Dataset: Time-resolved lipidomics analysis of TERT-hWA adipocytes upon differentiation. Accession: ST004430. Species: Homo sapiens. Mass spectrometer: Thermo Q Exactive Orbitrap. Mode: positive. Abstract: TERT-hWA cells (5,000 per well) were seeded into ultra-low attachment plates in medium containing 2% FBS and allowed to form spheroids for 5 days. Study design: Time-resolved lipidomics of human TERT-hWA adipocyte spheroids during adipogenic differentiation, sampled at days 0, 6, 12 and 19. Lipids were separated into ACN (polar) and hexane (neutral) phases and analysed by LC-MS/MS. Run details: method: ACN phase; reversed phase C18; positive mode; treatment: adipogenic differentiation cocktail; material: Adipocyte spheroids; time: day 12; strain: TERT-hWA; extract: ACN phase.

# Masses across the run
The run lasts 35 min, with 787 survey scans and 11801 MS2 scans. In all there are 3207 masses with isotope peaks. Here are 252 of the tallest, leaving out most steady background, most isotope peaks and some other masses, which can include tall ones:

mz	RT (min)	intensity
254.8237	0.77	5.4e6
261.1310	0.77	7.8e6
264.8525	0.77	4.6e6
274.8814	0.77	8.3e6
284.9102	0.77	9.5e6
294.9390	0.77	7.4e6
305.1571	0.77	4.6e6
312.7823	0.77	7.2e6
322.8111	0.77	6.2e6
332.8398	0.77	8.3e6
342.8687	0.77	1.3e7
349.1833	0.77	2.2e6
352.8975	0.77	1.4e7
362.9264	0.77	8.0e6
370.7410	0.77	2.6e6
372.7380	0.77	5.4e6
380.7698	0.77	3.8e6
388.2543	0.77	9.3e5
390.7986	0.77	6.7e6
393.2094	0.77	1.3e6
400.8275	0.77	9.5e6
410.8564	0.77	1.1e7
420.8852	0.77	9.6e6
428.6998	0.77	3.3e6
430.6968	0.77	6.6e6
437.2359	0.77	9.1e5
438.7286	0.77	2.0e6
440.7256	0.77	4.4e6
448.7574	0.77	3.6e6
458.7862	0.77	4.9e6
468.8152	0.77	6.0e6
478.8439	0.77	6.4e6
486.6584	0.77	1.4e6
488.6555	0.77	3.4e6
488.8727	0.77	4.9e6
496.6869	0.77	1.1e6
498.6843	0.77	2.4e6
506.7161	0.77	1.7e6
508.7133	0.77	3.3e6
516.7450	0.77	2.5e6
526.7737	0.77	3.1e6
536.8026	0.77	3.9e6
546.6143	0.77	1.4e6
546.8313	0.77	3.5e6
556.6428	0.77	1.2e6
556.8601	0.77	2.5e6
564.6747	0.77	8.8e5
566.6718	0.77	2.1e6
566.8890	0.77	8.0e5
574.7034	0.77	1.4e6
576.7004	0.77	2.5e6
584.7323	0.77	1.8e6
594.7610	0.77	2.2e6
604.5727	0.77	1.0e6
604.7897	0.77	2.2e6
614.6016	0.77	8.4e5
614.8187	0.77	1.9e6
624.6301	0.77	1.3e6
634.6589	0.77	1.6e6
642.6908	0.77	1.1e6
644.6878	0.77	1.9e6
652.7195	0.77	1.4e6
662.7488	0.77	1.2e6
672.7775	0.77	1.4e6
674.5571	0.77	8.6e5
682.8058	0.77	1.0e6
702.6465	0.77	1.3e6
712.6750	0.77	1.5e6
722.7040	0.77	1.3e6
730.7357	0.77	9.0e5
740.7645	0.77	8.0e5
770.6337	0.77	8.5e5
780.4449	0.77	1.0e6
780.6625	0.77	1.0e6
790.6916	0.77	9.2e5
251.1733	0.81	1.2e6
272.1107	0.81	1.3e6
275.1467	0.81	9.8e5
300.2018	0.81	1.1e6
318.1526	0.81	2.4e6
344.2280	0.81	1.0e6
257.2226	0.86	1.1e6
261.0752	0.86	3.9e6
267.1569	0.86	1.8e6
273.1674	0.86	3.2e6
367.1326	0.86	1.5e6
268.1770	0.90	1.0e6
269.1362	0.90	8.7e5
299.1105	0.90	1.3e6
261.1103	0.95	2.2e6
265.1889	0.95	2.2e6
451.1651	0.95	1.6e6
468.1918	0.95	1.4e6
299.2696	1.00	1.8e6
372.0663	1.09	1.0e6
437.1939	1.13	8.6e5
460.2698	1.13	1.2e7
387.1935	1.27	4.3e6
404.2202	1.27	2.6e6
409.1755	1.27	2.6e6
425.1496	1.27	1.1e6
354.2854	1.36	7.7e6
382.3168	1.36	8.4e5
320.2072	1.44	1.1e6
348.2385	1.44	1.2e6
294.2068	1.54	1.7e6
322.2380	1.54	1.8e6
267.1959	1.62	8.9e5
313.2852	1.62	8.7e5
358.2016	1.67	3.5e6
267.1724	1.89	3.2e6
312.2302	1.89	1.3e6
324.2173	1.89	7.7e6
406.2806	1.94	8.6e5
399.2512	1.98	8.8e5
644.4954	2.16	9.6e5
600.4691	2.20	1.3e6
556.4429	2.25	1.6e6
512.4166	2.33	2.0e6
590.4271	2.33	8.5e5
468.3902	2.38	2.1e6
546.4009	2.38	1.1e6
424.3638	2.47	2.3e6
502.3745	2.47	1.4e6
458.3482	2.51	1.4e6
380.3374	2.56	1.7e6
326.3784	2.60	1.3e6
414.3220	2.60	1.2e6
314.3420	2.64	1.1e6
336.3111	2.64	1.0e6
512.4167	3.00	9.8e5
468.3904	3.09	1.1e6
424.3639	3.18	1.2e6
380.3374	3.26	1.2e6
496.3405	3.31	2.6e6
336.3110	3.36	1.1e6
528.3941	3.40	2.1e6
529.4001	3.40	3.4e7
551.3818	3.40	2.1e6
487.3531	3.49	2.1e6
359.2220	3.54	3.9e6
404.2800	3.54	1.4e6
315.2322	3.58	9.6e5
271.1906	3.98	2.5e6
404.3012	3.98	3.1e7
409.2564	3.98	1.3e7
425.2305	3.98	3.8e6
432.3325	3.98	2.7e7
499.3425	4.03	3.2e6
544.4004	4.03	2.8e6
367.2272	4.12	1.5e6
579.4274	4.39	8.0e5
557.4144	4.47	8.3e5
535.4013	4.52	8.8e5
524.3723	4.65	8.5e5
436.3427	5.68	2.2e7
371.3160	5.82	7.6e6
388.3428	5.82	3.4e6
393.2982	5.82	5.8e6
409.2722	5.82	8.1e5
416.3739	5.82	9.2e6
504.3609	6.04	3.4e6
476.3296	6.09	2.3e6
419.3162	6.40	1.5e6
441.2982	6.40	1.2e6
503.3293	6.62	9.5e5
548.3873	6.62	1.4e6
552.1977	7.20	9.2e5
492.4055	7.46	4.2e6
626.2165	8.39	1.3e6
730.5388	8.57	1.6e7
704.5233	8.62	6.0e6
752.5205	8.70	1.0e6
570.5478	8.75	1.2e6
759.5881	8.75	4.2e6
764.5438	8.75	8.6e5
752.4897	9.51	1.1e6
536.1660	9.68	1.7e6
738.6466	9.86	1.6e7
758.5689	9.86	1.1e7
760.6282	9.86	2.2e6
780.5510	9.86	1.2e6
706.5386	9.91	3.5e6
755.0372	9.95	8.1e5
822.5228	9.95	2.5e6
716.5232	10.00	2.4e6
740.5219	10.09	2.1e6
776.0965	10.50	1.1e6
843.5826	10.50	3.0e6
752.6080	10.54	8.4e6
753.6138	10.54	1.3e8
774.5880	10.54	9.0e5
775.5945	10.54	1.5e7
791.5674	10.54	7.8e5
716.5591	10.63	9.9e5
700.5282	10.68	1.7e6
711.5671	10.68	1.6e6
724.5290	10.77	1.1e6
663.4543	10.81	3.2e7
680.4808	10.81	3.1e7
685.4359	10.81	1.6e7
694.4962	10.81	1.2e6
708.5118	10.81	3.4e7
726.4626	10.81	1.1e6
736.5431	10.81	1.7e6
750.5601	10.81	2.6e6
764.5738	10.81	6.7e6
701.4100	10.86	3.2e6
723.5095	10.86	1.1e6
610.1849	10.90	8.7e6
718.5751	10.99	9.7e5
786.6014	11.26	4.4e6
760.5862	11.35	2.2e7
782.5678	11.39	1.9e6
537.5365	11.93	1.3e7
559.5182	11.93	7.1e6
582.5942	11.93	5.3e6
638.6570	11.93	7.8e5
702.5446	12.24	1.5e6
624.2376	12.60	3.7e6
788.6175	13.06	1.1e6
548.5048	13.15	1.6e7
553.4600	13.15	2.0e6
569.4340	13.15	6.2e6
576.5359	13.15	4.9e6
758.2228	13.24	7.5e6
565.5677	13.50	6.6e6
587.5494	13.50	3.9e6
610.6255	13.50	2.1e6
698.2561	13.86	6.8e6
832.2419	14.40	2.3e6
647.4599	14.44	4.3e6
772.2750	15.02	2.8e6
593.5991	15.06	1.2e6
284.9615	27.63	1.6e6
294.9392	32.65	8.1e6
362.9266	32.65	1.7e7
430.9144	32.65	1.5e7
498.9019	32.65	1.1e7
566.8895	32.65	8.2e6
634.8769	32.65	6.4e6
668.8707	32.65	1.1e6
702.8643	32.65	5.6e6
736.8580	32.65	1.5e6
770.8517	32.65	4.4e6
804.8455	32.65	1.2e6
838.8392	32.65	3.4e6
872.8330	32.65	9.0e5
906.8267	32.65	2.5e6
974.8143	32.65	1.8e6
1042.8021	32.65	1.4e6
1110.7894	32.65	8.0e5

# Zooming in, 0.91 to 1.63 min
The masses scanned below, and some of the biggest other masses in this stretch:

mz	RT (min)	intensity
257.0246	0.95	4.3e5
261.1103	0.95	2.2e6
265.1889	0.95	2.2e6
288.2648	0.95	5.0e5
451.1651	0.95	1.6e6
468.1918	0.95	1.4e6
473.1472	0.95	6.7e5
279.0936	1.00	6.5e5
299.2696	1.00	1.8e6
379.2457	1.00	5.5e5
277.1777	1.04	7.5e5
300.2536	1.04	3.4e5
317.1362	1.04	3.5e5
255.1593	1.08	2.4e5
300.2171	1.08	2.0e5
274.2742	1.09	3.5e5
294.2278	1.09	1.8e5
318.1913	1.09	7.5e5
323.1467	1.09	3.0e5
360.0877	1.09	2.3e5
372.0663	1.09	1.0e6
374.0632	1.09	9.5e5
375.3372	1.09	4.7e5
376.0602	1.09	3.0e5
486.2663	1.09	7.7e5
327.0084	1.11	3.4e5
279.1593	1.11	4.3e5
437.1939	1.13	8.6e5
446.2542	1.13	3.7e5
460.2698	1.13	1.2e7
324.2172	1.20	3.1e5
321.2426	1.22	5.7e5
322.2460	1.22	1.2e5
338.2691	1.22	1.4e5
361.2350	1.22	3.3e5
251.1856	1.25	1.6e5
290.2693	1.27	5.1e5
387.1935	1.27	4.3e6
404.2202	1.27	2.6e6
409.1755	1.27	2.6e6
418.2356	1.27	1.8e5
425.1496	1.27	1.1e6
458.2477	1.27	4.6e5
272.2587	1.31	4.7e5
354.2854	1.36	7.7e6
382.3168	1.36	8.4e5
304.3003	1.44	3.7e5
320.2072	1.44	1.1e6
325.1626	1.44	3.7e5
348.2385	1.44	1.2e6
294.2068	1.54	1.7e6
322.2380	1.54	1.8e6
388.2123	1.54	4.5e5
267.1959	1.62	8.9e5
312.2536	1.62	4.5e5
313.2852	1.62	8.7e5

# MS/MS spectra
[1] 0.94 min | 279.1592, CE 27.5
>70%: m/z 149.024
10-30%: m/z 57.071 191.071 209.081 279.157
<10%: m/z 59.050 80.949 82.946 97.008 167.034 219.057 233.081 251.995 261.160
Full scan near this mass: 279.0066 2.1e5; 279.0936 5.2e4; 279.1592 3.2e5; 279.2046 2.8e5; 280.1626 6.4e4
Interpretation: Likely formula C16H22O4 ([M+H]+, ion C16H23O4+). (p = 0.94). Likely class: Benzene and substituted derivatives.
Ranked candidates for C16H22O4 [M+H]+:
- 2-O-pentan-2-yl 1-O-propyl benzene-1,2-dicarboxylate, CCCOC(=O)c1ccccc1C(=O)OC(C)CCC, p=0.06
- Dibutyl phthalate, CCCCOC(=O)c1ccccc1C(=O)OCCCC, p=0.04
- Diisobutyl phthalate, CC(C)COC(=O)c1ccccc1C(=O)OCC(C)C, p=0.03
- not listed, p=0.87
Peak formulas, by exact mass:
- 279.157 = C16H23O4+ precursor
- 209.081 = C11H13O4+
- 191.071 = C11H11O3+
- 167.034 = C8H7O4+
- 149.024 = C8H5O3+
- 57.071 = C4H9+

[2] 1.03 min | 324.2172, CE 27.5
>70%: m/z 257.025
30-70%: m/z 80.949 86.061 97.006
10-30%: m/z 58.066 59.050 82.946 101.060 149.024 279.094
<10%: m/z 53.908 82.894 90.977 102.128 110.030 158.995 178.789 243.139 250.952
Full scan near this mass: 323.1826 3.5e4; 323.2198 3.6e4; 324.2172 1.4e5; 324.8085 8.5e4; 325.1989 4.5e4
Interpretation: Ion formula C18H30NO4+; adduct and structure open. This scan alone may not settle the call.

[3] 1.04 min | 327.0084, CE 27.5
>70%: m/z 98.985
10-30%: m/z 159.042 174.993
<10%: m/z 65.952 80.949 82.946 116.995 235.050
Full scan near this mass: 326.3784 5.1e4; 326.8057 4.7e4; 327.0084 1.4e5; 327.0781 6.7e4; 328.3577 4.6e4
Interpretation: Ion formula probably C9H19Cl3O4P+. The spectrum may be mixed.

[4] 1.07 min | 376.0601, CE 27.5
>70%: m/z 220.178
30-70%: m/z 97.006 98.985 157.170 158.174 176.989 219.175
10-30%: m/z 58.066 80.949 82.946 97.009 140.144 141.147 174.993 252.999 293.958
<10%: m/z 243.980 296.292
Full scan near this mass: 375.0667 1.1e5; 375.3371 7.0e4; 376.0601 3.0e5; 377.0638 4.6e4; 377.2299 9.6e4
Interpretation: Small ions: 157.170 C9H21N2+, 140.144 C9H18N+.

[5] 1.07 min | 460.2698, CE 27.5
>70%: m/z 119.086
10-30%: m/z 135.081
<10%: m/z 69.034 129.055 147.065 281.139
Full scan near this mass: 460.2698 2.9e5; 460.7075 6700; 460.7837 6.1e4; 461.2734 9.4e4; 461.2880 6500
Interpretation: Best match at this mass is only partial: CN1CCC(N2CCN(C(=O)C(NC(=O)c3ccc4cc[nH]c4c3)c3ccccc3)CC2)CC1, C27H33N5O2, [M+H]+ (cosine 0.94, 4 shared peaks). Candidate ion formulas, none certain: C26H38NO6+, score 0.89. Under C26H38NO6+: fragment formulas: 135.081 C9H11O+, 119.086 C9H11+.

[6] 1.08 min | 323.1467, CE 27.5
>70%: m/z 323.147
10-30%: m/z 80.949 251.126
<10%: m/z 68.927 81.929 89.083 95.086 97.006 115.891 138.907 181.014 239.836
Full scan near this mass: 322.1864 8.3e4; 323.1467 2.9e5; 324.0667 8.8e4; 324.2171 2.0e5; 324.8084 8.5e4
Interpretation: Ion formula C15H24NaO6+; adduct and structure open. Another ion of the same compound would help confirm this.

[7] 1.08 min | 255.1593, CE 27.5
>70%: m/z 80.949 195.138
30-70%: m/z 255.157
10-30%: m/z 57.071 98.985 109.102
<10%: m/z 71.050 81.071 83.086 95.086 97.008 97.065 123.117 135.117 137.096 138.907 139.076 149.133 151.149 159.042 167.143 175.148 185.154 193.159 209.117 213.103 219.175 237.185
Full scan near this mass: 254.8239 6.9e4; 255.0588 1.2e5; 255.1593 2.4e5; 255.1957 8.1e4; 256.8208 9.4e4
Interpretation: Likely formula C14H22O4 ([M+H]+, ion C14H23O4+). This scan alone may not settle the call. (p = 0.85) The spectrum may be mixed.
Peak formulas, by exact mass:
- 255.157 = C14H23O4+ precursor
- 209.117 = C12H17O3+
- 195.138 = C12H19O2+
- 193.159 = C13H21O+
- 185.154 = C11H21O2+
- 175.148 = C13H19+
- 167.143 = C11H19O+
- 151.149 = C11H19+
- 149.133 = C11H17+
- 139.076 = C8H11O2+
- 137.096 = C9H13O+
- 135.117 = C10H15+
- 123.117 = C9H15+
- 109.102 = C8H13+
- 97.065 = C6H9O+
- 95.086 = C7H11+
- 83.086 = C6H11+
- 81.071 = C6H9+
- 71.050 = C4H7O+
- 57.071 = C4H9+

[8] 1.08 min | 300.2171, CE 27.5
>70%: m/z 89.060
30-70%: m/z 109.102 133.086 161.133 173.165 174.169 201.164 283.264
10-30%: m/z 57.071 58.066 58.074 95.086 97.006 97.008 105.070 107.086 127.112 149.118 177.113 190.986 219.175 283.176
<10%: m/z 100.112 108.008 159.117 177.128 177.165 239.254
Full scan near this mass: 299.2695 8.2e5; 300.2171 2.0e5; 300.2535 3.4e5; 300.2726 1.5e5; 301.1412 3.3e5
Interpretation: Ion formula probably C16H30NO4+. (p = 0.63) The spectrum may be mixed.
Peak formulas, by exact mass:
- 219.175 = C15H23O+
- 201.164 = C15H21+
- 177.165 = C13H21+
- 161.133 = C12H17+
- 159.117 = C12H15+
- 149.118 = C7H17O3+
- 127.112 = C8H15O+
- 109.102 = C8H13+
- 107.086 = C8H11+
- 105.070 = C8H9+
- 95.086 = C7H11+
- 57.071 = C4H9+

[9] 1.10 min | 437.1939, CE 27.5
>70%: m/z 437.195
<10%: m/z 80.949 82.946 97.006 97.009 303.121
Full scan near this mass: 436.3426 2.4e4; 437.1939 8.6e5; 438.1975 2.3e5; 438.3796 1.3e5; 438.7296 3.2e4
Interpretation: Ion formula probably C24H30NaO6+. This scan alone may not settle the call. (p = 0.78).
Peak formulas, by exact mass:
- 437.195 = C24H30NaO6+ precursor
- 303.121 = C15H20NaO5+

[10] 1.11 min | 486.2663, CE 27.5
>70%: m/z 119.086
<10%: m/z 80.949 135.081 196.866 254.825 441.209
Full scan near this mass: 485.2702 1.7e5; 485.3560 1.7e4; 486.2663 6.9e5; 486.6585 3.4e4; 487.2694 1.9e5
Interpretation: Small ions: 135.081 C9H11O+, 119.086 C9H11+.

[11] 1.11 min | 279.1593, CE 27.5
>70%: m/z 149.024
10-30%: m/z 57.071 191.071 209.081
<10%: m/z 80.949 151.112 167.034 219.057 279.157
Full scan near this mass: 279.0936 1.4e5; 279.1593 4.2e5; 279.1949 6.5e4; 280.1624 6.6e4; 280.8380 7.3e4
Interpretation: Likely formula C16H22O4 ([M+H]+, ion C16H23O4+). (p = 0.95).
Ranked candidates for C16H22O4 [M+H]+:
- 2-O-pentan-2-yl 1-O-propyl benzene-1,2-dicarboxylate, CCCOC(=O)c1ccccc1C(=O)OC(C)CCC, p=0.06
- Dibutyl phthalate, CCCCOC(=O)c1ccccc1C(=O)OCCCC, p=0.04
- Diisobutyl phthalate, CC(C)COC(=O)c1ccccc1C(=O)OCC(C)C, p=0.03
- not listed, p=0.87
Peak formulas, by exact mass:
- 279.157 = C16H23O4+ precursor
- 209.081 = C11H13O4+
- 191.071 = C11H11O3+
- 167.034 = C8H7O4+
- 149.024 = C8H5O3+
- 57.071 = C4H9+

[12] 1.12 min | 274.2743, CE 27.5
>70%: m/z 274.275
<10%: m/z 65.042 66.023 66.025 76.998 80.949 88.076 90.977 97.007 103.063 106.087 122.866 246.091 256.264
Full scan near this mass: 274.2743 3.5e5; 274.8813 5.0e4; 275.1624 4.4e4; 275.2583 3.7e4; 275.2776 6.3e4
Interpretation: Ion formula probably C16H36NO2+.

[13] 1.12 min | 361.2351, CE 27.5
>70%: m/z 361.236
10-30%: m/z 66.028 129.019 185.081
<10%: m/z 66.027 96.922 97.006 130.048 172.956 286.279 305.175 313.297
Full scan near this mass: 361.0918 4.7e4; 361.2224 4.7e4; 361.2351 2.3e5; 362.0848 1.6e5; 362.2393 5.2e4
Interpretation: Ion formula probably C20H34NaO4+. Another ion of the same compound would help confirm this.

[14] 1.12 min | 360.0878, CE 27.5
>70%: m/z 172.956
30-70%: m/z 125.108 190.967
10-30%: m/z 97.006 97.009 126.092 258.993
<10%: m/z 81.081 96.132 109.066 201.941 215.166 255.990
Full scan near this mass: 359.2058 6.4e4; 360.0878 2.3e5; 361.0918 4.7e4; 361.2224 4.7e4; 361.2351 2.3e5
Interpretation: Candidate ion formulas, none certain: C15H20Cl2N3O3+, score 0.13. Small ions: 126.092 C7H12NO+, 125.108 C7H13N2+.

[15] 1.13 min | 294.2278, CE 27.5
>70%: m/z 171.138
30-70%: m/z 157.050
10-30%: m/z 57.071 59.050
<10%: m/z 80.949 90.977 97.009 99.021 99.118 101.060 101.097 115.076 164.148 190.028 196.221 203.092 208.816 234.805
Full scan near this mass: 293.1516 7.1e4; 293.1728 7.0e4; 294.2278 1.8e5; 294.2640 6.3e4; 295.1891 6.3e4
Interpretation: Ion formula probably C14H32NO5+. Another ion of the same compound would help confirm this. Some main peaks are unassigned, so the spectrum may be mixed. The spectrum may be mixed.

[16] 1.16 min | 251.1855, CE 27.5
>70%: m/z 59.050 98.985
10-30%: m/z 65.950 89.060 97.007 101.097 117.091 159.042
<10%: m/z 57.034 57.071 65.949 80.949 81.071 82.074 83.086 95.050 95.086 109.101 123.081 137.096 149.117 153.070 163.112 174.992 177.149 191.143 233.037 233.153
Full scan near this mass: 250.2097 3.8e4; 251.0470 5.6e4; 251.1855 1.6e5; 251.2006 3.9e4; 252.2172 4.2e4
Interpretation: Likely formula C12H26O5 ([M+H]+, ion C12H27O5+). (p = 0.95).
Ranked candidates for C12H26O5 [M+H]+:
- Tetrapropylene glycol, CC(O)COC(C)COC(C)COC(C)CO, p=0.31
- 1-[2-[2-(2-hydroxypropoxy)propoxy]propoxy]propan-2-ol, CC(O)COCC(C)OCC(C)OCC(C)O, p=0.06
- 3-[3-[3-(3-hydroxypropoxy)propoxy]propoxy]propan-1-ol, OCCCOCCCOCCCOCCCO, p=0.05
- CC(O)COC(C)COCC(C)OCC(C)O, p=0.03
- not listed, p=0.55
Peak formulas, by exact mass:
- 163.112 = C11H15O+
- 137.096 = C9H13O+
- 123.081 = C8H11O+
- 117.091 = C6H13O2+
- 101.097 = C6H13O+
- 95.086 = C7H11+
- 95.050 = C6H7O+
- 89.060 = C4H9O2+
- 83.086 = C6H11+
- 81.071 = C6H9+
- 59.050 = C3H7O+
- 57.071 = C4H9+
- 57.034 = C3H5O+

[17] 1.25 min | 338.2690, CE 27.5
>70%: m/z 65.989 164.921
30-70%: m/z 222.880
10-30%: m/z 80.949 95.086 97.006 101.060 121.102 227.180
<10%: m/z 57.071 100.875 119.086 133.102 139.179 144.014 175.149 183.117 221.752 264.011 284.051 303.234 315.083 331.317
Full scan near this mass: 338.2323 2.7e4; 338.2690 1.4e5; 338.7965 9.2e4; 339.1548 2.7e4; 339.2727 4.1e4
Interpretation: Ion formula C20H36NO3+; adduct and structure open. Another ion of the same compound would help confirm this. Some main peaks are unassigned, so the spectrum may be mixed.

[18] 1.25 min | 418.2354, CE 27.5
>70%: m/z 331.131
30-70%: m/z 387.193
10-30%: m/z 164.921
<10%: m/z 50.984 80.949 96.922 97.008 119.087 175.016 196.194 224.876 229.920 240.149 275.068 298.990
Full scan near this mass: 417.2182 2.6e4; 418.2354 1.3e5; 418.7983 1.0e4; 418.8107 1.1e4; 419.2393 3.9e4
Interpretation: Candidate ion formulas, none certain: C20H37NO6P+, score 0.48. Losses from the precursor: CH5N to 387.193.

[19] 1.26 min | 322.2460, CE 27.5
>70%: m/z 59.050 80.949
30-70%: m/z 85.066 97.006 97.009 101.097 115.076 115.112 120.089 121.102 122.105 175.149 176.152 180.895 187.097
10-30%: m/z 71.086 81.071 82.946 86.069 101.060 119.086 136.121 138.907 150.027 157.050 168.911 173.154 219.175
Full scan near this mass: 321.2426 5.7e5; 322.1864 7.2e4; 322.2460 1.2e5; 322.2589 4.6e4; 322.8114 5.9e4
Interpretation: Ion formula C20H33O3+; adduct and structure open. The selected precursor is its M+1 isotope peak. The spectrum may be mixed.

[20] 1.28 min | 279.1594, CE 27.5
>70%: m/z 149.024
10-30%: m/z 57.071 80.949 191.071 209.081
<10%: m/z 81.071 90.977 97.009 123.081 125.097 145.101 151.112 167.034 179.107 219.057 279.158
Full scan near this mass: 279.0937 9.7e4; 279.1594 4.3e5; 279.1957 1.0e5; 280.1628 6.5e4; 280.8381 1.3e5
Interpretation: Likely formula C16H22O4 ([M+H]+, ion C16H23O4+). (p = 0.95). Likely class: Benzene and substituted derivatives.
Ranked candidates for C16H22O4 [M+H]+:
- 2-O-pentan-2-yl 1-O-propyl benzene-1,2-dicarboxylate, CCCOC(=O)c1ccccc1C(=O)OC(C)CCC, p=0.06
- Dibutyl phthalate, CCCCOC(=O)c1ccccc1C(=O)OCCCC, p=0.04
- Diisobutyl phthalate, CC(C)COC(=O)c1ccccc1C(=O)OCC(C)C, p=0.03
- not listed, p=0.87
Peak formulas, by exact mass:
- 279.158 = C16H23O4+ precursor
- 209.081 = C11H13O4+
- 191.071 = C11H11O3+
- 167.034 = C8H7O4+
- 151.112 = C10H15O+
- 149.024 = C8H5O3+
- 57.071 = C4H9+

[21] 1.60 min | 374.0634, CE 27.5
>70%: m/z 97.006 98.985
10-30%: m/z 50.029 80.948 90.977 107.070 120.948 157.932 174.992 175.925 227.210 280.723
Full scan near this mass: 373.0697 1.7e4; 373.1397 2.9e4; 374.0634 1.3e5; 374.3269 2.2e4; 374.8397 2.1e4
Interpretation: Likely inorganic or metal-containing ion. This scan alone may not settle the call. (p = 0.78)

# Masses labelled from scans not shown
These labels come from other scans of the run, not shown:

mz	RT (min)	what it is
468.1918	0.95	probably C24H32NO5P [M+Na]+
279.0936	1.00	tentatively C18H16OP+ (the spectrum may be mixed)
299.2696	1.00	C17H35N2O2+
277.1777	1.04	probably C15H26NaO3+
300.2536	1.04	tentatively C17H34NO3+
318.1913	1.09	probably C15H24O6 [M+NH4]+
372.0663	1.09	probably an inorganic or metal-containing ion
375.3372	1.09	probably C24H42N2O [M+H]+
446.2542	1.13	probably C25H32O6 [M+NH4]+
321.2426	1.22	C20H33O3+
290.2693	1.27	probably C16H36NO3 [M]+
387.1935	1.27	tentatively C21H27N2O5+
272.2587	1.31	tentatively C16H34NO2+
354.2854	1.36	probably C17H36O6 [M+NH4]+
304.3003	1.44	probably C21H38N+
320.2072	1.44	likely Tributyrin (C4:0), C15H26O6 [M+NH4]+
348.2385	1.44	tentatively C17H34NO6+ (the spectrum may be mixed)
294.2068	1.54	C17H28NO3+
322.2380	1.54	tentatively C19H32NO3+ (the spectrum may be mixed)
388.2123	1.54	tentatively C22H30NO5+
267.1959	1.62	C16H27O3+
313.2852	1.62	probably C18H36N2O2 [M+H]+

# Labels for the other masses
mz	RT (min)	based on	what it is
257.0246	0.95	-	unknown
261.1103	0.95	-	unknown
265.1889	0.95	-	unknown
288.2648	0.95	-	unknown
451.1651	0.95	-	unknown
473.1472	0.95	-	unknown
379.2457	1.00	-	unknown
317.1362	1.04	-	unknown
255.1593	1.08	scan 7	probably C14H22O4 [M+H]+ (the spectrum may be mixed)
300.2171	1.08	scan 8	tentatively C16H30NO4+ (the spectrum may be mixed)
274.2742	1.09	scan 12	tentatively C16H36NO2+
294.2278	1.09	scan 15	tentatively C14H32NO5+ (the spectrum may be mixed)
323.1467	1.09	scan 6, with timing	probably [M+Na]+ of the molecule that gives 318.1913 (C15H24O6)
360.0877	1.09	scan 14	unknown
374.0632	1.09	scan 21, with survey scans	probably an isotope peak of 372.0663
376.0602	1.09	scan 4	unknown
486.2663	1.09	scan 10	unknown
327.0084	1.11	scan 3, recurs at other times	tentatively C9H19Cl3O4P+ (the spectrum may be mixed) (perhaps background, or a peak's tail)
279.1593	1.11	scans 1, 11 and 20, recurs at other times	probably C16H22O4 [M+H]+ (perhaps background, or a peak's tail)
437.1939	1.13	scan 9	tentatively C24H30NaO6+
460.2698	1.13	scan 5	unknown
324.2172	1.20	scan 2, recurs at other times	probably C18H30NO4+ (perhaps background, or a peak's tail)
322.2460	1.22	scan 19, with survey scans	probably an isotope peak of 321.2426
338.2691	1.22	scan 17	probably C20H36NO3+ (the spectrum may be mixed)
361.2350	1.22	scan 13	tentatively C20H34NaO4+
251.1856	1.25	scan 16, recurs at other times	probably C12H26O5 [M+H]+ (perhaps background, or a peak's tail)
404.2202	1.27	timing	probably [M+NH4]+ of the molecule that gives 387.1935 (tentatively C21H26N2O5)
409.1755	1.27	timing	probably [M+Na]+ of the molecule that gives 387.1935 (tentatively C21H26N2O5)
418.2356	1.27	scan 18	unknown
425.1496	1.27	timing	probably [M+K]+ of the molecule that gives 387.1935 (tentatively C21H26N2O5)
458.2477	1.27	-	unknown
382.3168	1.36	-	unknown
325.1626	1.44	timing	probably [M+Na]+ of the molecule that gives 320.2072 (likely Tributyrin (C4:0))
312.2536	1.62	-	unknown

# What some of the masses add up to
- At 1.09 min, 2 masses probably come from one molecule, C15H24O6: 318.1913 [M+NH4]+ and 323.1467 [M+Na]+.
- At 1.27 min, 4 masses probably come from one molecule, C21H26N2O5: 387.1935 [M+H]+, 409.1755 [M+Na]+, 404.2202 [M+NH4]+ and 425.1496 [M+K]+.
- At 1.44 min, 2 masses probably come from one molecule, likely Tributyrin (C4:0) (C15H26O6): 320.2072 [M+NH4]+ and 325.1626 [M+Na]+.